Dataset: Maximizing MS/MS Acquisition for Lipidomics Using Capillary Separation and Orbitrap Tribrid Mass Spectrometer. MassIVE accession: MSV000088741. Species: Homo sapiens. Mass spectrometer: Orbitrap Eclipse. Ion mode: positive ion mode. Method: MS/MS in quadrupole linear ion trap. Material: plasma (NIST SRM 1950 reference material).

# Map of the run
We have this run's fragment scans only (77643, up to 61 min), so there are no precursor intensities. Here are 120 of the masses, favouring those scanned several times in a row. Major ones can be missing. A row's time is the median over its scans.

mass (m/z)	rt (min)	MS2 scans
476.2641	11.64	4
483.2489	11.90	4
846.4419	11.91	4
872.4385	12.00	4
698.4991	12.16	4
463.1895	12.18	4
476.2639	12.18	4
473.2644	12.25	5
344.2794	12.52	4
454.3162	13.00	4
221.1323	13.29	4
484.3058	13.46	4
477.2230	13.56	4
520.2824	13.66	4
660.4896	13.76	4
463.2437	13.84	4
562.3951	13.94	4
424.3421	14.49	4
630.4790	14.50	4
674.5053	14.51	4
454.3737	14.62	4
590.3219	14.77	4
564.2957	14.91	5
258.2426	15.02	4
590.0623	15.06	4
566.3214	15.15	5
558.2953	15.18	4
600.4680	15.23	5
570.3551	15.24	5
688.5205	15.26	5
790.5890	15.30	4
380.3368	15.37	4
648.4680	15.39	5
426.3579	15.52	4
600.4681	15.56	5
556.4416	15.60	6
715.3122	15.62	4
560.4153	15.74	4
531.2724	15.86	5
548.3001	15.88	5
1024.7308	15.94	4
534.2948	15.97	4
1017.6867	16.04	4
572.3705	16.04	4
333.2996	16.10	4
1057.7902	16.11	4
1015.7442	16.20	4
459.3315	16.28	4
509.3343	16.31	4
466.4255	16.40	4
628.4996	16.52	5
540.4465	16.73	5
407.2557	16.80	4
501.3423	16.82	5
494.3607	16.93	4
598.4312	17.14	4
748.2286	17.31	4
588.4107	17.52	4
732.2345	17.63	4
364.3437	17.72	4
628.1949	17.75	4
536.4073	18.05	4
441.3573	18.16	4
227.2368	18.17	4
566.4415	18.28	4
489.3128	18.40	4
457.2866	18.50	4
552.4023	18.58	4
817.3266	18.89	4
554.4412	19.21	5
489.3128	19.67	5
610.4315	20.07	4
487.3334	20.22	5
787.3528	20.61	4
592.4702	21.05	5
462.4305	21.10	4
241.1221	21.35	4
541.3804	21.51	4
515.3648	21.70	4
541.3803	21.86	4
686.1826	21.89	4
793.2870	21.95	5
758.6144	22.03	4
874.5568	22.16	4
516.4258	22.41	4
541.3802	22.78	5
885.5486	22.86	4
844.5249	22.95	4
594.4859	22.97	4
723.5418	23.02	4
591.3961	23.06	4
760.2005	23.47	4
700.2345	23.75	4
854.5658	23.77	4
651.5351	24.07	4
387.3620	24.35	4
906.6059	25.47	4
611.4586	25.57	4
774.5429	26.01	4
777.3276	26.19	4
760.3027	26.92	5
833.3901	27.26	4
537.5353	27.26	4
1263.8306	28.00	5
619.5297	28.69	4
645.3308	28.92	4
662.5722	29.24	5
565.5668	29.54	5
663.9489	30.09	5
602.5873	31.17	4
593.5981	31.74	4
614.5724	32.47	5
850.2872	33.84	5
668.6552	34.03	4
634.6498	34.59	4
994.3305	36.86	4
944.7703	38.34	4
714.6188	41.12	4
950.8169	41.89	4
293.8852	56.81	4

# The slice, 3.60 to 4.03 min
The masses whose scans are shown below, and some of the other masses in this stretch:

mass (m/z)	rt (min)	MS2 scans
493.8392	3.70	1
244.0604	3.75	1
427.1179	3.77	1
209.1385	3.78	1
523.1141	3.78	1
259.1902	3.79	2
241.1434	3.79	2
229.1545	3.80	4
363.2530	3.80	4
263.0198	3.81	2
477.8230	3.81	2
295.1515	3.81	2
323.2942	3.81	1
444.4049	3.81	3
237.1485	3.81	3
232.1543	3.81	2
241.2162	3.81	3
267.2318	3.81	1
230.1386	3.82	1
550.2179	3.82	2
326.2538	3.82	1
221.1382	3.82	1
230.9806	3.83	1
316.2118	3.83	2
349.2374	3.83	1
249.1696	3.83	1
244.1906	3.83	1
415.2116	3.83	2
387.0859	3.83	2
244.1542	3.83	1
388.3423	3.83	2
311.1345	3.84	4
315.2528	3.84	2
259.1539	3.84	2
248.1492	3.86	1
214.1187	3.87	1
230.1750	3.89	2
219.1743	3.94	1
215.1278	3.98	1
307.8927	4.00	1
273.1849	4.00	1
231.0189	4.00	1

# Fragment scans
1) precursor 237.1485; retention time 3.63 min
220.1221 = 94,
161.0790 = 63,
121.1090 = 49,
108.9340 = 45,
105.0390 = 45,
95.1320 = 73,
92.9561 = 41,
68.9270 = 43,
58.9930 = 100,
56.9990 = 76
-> Losses from the precursor: NH3 to 220.1221. No formula scored well. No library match.

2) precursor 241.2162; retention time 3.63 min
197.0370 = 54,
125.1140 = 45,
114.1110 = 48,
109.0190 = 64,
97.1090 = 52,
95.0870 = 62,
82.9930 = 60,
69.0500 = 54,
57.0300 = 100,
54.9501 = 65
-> Ion formula probably C15H29O2+. Much of the strong signal is not assigned to this ion.

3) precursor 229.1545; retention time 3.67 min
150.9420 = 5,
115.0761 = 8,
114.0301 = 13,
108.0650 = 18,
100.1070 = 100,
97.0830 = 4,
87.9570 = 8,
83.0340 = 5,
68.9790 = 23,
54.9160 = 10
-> Ion formula probably C11H21N2O3+. A better scan would help confirm this. Much of the strong signal is not assigned to this ion.

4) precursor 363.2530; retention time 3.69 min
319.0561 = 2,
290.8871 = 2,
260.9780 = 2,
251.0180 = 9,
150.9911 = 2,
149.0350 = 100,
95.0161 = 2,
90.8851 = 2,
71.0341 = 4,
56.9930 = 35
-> Ion formula probably C22H35O4+. Much of the strong signal is not assigned to this ion.

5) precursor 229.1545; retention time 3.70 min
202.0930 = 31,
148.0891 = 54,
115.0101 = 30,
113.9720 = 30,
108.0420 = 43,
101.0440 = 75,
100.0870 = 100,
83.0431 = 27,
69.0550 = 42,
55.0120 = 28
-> Ion formula probably C11H21N2O3+. A better scan would help confirm this. Much of the strong signal is not assigned to this ion.

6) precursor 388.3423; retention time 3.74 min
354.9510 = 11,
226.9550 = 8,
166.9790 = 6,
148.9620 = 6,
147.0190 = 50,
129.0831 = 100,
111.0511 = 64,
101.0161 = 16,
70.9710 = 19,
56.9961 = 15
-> Ion formula probably C22H46NO4+. A better scan would help confirm this. Much of the strong signal is not assigned to this ion.

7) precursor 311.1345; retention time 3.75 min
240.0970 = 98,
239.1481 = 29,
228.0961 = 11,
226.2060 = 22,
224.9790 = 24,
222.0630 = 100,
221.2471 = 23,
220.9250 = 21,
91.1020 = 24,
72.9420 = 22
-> Reads as siloxane background ion. A better scan would help confirm this.

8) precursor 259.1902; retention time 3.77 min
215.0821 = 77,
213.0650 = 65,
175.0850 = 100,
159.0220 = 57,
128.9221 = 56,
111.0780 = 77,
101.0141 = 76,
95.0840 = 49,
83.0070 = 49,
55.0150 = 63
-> No formula scored well. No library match.

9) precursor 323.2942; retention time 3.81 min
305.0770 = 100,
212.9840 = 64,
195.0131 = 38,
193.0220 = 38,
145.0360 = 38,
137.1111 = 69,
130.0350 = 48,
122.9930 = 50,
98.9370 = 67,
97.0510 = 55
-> No formula scored well. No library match.

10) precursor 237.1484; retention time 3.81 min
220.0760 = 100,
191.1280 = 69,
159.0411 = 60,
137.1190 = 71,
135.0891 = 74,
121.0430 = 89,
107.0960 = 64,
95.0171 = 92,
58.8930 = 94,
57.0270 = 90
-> Ion formula probably C14H21O3+. Much of the strong signal is not assigned to this ion.

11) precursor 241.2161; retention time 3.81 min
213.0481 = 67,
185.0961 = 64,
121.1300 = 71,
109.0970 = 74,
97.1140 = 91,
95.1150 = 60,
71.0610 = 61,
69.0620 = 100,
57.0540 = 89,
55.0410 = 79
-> Ion formula probably C15H29O2+. Much of the strong signal is not assigned to this ion.

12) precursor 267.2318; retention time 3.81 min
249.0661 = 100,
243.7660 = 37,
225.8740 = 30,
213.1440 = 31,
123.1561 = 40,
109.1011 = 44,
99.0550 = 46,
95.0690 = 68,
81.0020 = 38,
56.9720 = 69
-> Likely formula C17H30O2 ([M+H]+, ion C17H31O2+). Much of the strong signal is not assigned to this ion.

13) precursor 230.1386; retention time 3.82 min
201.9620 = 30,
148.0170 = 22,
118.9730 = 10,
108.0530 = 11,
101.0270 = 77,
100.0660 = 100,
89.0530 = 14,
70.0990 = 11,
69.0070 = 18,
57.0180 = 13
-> Ion formula probably C11H20NO4+.

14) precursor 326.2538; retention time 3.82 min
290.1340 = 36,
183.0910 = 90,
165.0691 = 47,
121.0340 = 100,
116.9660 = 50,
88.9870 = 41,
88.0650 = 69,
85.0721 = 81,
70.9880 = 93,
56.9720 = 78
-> No formula scored well. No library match.

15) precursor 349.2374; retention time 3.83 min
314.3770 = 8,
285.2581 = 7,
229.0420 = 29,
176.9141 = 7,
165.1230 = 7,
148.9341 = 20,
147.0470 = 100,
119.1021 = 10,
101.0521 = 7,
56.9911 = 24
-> Ion formula probably C21H33O4+. Much of the strong signal is not assigned to this ion.

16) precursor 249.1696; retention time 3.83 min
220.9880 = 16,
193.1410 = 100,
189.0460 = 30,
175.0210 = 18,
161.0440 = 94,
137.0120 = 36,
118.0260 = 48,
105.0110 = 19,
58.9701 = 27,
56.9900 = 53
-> No formula scored well. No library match.

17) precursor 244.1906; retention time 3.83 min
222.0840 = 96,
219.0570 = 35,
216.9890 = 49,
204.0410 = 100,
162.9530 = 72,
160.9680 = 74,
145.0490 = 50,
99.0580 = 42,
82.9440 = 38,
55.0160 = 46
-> Ion formula probably C13H26NO3+. Much of the strong signal is not assigned to this ion.

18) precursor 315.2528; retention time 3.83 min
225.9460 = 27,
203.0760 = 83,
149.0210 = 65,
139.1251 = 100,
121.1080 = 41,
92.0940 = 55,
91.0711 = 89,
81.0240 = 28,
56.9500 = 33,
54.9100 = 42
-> Ion formula probably C18H35O4+. A better scan would help confirm this. Much of the strong signal is not assigned to this ion.

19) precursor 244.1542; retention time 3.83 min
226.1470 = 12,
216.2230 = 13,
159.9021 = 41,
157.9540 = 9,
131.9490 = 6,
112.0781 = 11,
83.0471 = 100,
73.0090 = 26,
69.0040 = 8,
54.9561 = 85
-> Ion formula probably C12H22NO4+. Much of the strong signal is not assigned to this ion.

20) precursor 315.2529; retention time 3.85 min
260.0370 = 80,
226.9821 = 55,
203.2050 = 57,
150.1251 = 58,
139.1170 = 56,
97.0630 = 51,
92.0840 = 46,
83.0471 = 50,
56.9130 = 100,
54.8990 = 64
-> Ion formula probably C18H35O4+. Much of the strong signal is not assigned to this ion.

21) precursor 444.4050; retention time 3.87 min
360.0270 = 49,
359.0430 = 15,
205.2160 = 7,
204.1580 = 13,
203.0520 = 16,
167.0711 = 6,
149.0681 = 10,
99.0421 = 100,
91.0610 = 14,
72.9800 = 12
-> Ion formula probably C26H54NO4+. Much of the strong signal is not assigned to this ion.

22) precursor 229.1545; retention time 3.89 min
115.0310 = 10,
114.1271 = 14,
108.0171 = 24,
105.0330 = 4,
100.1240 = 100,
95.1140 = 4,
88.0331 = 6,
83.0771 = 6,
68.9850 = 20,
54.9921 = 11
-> Ion formula probably C11H21N2O3+. A better scan would help confirm this.
Peaks:
  m/z 114.1271 C7H16N+

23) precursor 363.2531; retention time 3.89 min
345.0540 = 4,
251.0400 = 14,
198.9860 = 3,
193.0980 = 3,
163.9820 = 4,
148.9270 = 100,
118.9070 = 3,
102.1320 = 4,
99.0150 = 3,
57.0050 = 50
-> Ion formula probably C22H35O4+. Much of the strong signal is not assigned to this ion.

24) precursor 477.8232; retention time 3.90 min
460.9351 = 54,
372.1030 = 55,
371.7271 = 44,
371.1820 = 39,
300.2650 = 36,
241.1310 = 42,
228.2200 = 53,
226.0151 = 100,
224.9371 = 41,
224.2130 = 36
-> No formula scored well. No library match.

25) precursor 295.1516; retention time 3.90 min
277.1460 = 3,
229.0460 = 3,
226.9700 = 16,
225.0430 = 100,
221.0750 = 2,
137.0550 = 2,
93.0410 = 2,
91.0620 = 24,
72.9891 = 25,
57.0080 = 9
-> Ion formula probably C14H24NaO5+. This ion alone may not settle the call. Much of the strong signal is not assigned to this ion.

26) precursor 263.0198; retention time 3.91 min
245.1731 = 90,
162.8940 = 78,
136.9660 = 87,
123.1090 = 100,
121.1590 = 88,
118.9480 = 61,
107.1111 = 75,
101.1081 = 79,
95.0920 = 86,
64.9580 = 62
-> No formula scored well. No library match.

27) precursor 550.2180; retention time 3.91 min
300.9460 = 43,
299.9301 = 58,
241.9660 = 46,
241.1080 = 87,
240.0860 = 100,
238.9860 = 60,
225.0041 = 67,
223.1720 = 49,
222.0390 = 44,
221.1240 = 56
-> No formula scored well. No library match.

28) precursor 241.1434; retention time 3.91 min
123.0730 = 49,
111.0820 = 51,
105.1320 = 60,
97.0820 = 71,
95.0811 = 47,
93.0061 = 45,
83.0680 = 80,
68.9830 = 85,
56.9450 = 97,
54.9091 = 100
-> No formula scored well. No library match.

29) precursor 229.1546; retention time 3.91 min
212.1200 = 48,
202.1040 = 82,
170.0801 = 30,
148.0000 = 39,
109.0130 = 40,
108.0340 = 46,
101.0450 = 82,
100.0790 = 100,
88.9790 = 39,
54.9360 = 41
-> Ion formula probably C11H21N2O3+. A better scan would help confirm this. Much of the strong signal is not assigned to this ion.

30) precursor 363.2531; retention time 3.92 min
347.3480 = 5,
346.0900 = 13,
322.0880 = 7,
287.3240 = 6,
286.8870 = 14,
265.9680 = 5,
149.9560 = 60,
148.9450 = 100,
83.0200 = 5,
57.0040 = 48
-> Ion formula probably C22H35O4+. Much of the strong signal is not assigned to this ion.

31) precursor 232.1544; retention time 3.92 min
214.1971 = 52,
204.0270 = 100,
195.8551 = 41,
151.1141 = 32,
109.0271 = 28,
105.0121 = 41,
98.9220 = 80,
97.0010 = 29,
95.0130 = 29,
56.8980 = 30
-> Ion formula probably C11H22NO4+. Much of the strong signal is not assigned to this ion.

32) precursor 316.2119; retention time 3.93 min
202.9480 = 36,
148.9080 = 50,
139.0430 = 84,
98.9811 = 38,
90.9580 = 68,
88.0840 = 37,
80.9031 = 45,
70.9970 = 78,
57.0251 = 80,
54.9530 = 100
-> Ion formula probably C16H30NO5+. Much of the strong signal is not assigned to this ion.

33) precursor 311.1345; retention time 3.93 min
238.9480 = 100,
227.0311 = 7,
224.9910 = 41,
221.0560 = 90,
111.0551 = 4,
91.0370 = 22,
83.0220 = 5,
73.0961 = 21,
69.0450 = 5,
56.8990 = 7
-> Reads as siloxane background ion. A better scan would help confirm this.

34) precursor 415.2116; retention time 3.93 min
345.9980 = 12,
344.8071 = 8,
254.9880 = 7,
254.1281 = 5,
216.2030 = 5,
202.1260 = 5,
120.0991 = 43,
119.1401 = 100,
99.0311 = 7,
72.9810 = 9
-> Ion formula probably C24H31O6+. A better scan would help confirm this. Much of the strong signal is not assigned to this ion.

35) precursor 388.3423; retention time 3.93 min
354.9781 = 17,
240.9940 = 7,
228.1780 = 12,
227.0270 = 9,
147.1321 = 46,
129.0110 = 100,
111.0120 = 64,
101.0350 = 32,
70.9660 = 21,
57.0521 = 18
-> Ion formula C22H46NO4+; adduct and structure open. A better scan would help confirm this. Much of the strong signal is not assigned to this ion.

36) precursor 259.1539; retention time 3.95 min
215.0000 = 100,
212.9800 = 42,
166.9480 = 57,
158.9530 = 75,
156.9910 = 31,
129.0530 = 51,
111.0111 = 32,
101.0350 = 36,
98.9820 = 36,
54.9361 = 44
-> Ion formula probably C13H23O5+. The call may need more than this one scan. Much of the strong signal is not assigned to this ion.

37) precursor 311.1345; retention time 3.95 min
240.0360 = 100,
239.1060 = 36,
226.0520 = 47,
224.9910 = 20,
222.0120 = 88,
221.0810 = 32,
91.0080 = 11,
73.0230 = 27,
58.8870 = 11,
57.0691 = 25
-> Reads as siloxane background ion. A better scan would help confirm this.

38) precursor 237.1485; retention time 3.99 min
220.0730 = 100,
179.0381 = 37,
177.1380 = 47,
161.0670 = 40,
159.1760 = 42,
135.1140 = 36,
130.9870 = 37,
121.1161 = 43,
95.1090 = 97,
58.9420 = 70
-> No formula scored well. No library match.

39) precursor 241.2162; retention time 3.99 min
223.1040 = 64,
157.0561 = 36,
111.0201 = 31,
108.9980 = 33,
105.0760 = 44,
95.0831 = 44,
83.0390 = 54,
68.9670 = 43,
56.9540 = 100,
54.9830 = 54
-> Ion formula probably C15H29O2+. Much of the strong signal is not assigned to this ion.

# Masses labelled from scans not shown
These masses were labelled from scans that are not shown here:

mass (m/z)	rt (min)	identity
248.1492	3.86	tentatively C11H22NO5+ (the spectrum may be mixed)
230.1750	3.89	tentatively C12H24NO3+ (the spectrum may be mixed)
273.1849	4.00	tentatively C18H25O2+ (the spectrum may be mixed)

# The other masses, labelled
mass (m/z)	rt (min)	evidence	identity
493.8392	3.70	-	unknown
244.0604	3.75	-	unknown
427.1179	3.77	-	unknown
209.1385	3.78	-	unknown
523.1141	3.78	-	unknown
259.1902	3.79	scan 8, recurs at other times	unknown (perhaps background, or a peak's tail)
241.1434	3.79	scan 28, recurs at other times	unknown (perhaps background, or a peak's tail)
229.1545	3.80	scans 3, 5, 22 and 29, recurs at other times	tentatively C11H21N2O3+ (the spectrum may be mixed) (perhaps background, or a peak's tail)
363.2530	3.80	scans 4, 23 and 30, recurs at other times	tentatively C22H35O4+ (the spectrum may be mixed) (perhaps background, or a peak's tail)
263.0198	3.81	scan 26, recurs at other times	unknown (perhaps background, or a peak's tail)
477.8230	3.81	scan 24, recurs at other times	unknown (perhaps background, or a peak's tail)
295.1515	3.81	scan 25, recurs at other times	tentatively C14H24NaO5+ (the spectrum may be mixed) (perhaps background, or a peak's tail)
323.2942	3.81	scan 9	unknown
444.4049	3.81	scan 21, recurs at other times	tentatively C26H54NO4+ (the spectrum may be mixed) (perhaps background, or a peak's tail)
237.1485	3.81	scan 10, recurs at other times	tentatively C14H21O3+ (the spectrum may be mixed) (perhaps background, or a peak's tail)
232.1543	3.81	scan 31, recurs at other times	tentatively C11H22NO4+ (the spectrum may be mixed) (perhaps background, or a peak's tail)
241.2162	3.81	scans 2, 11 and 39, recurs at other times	tentatively C15H29O2+ (the spectrum may be mixed) (perhaps background, or a peak's tail)
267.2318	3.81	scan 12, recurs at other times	probably C17H30O2 [M+H]+ (the spectrum may be mixed) (perhaps background, or a peak's tail)
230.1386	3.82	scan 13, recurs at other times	tentatively C11H20NO4+ (perhaps background, or a peak's tail)
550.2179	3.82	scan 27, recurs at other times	unknown (perhaps background, or a peak's tail)
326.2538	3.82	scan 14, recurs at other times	unknown (perhaps background, or a peak's tail)
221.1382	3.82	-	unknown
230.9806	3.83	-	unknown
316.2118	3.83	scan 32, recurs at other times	tentatively C16H30NO5+ (the spectrum may be mixed) (perhaps background, or a peak's tail)
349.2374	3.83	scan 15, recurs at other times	tentatively C21H33O4+ (the spectrum may be mixed) (perhaps background, or a peak's tail)
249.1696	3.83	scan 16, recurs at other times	unknown (perhaps background, or a peak's tail)
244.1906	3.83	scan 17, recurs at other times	tentatively C13H26NO3+ (the spectrum may be mixed) (perhaps background, or a peak's tail)
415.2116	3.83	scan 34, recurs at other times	tentatively C24H31O6+ (the spectrum may be mixed) (perhaps background, or a peak's tail)
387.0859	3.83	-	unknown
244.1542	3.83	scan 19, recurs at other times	tentatively C12H22NO4+ (the spectrum may be mixed) (perhaps background, or a peak's tail)
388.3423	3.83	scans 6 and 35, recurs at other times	tentatively C22H46NO4+ (the spectrum may be mixed) (perhaps background, or a peak's tail)
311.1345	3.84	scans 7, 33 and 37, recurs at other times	probably a siloxane background ion (perhaps background, or a peak's tail)
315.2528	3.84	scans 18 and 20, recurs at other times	tentatively C18H35O4+ (the spectrum may be mixed) (perhaps background, or a peak's tail)
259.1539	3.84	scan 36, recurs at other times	tentatively C13H23O5+ (the spectrum may be mixed) (perhaps background, or a peak's tail)
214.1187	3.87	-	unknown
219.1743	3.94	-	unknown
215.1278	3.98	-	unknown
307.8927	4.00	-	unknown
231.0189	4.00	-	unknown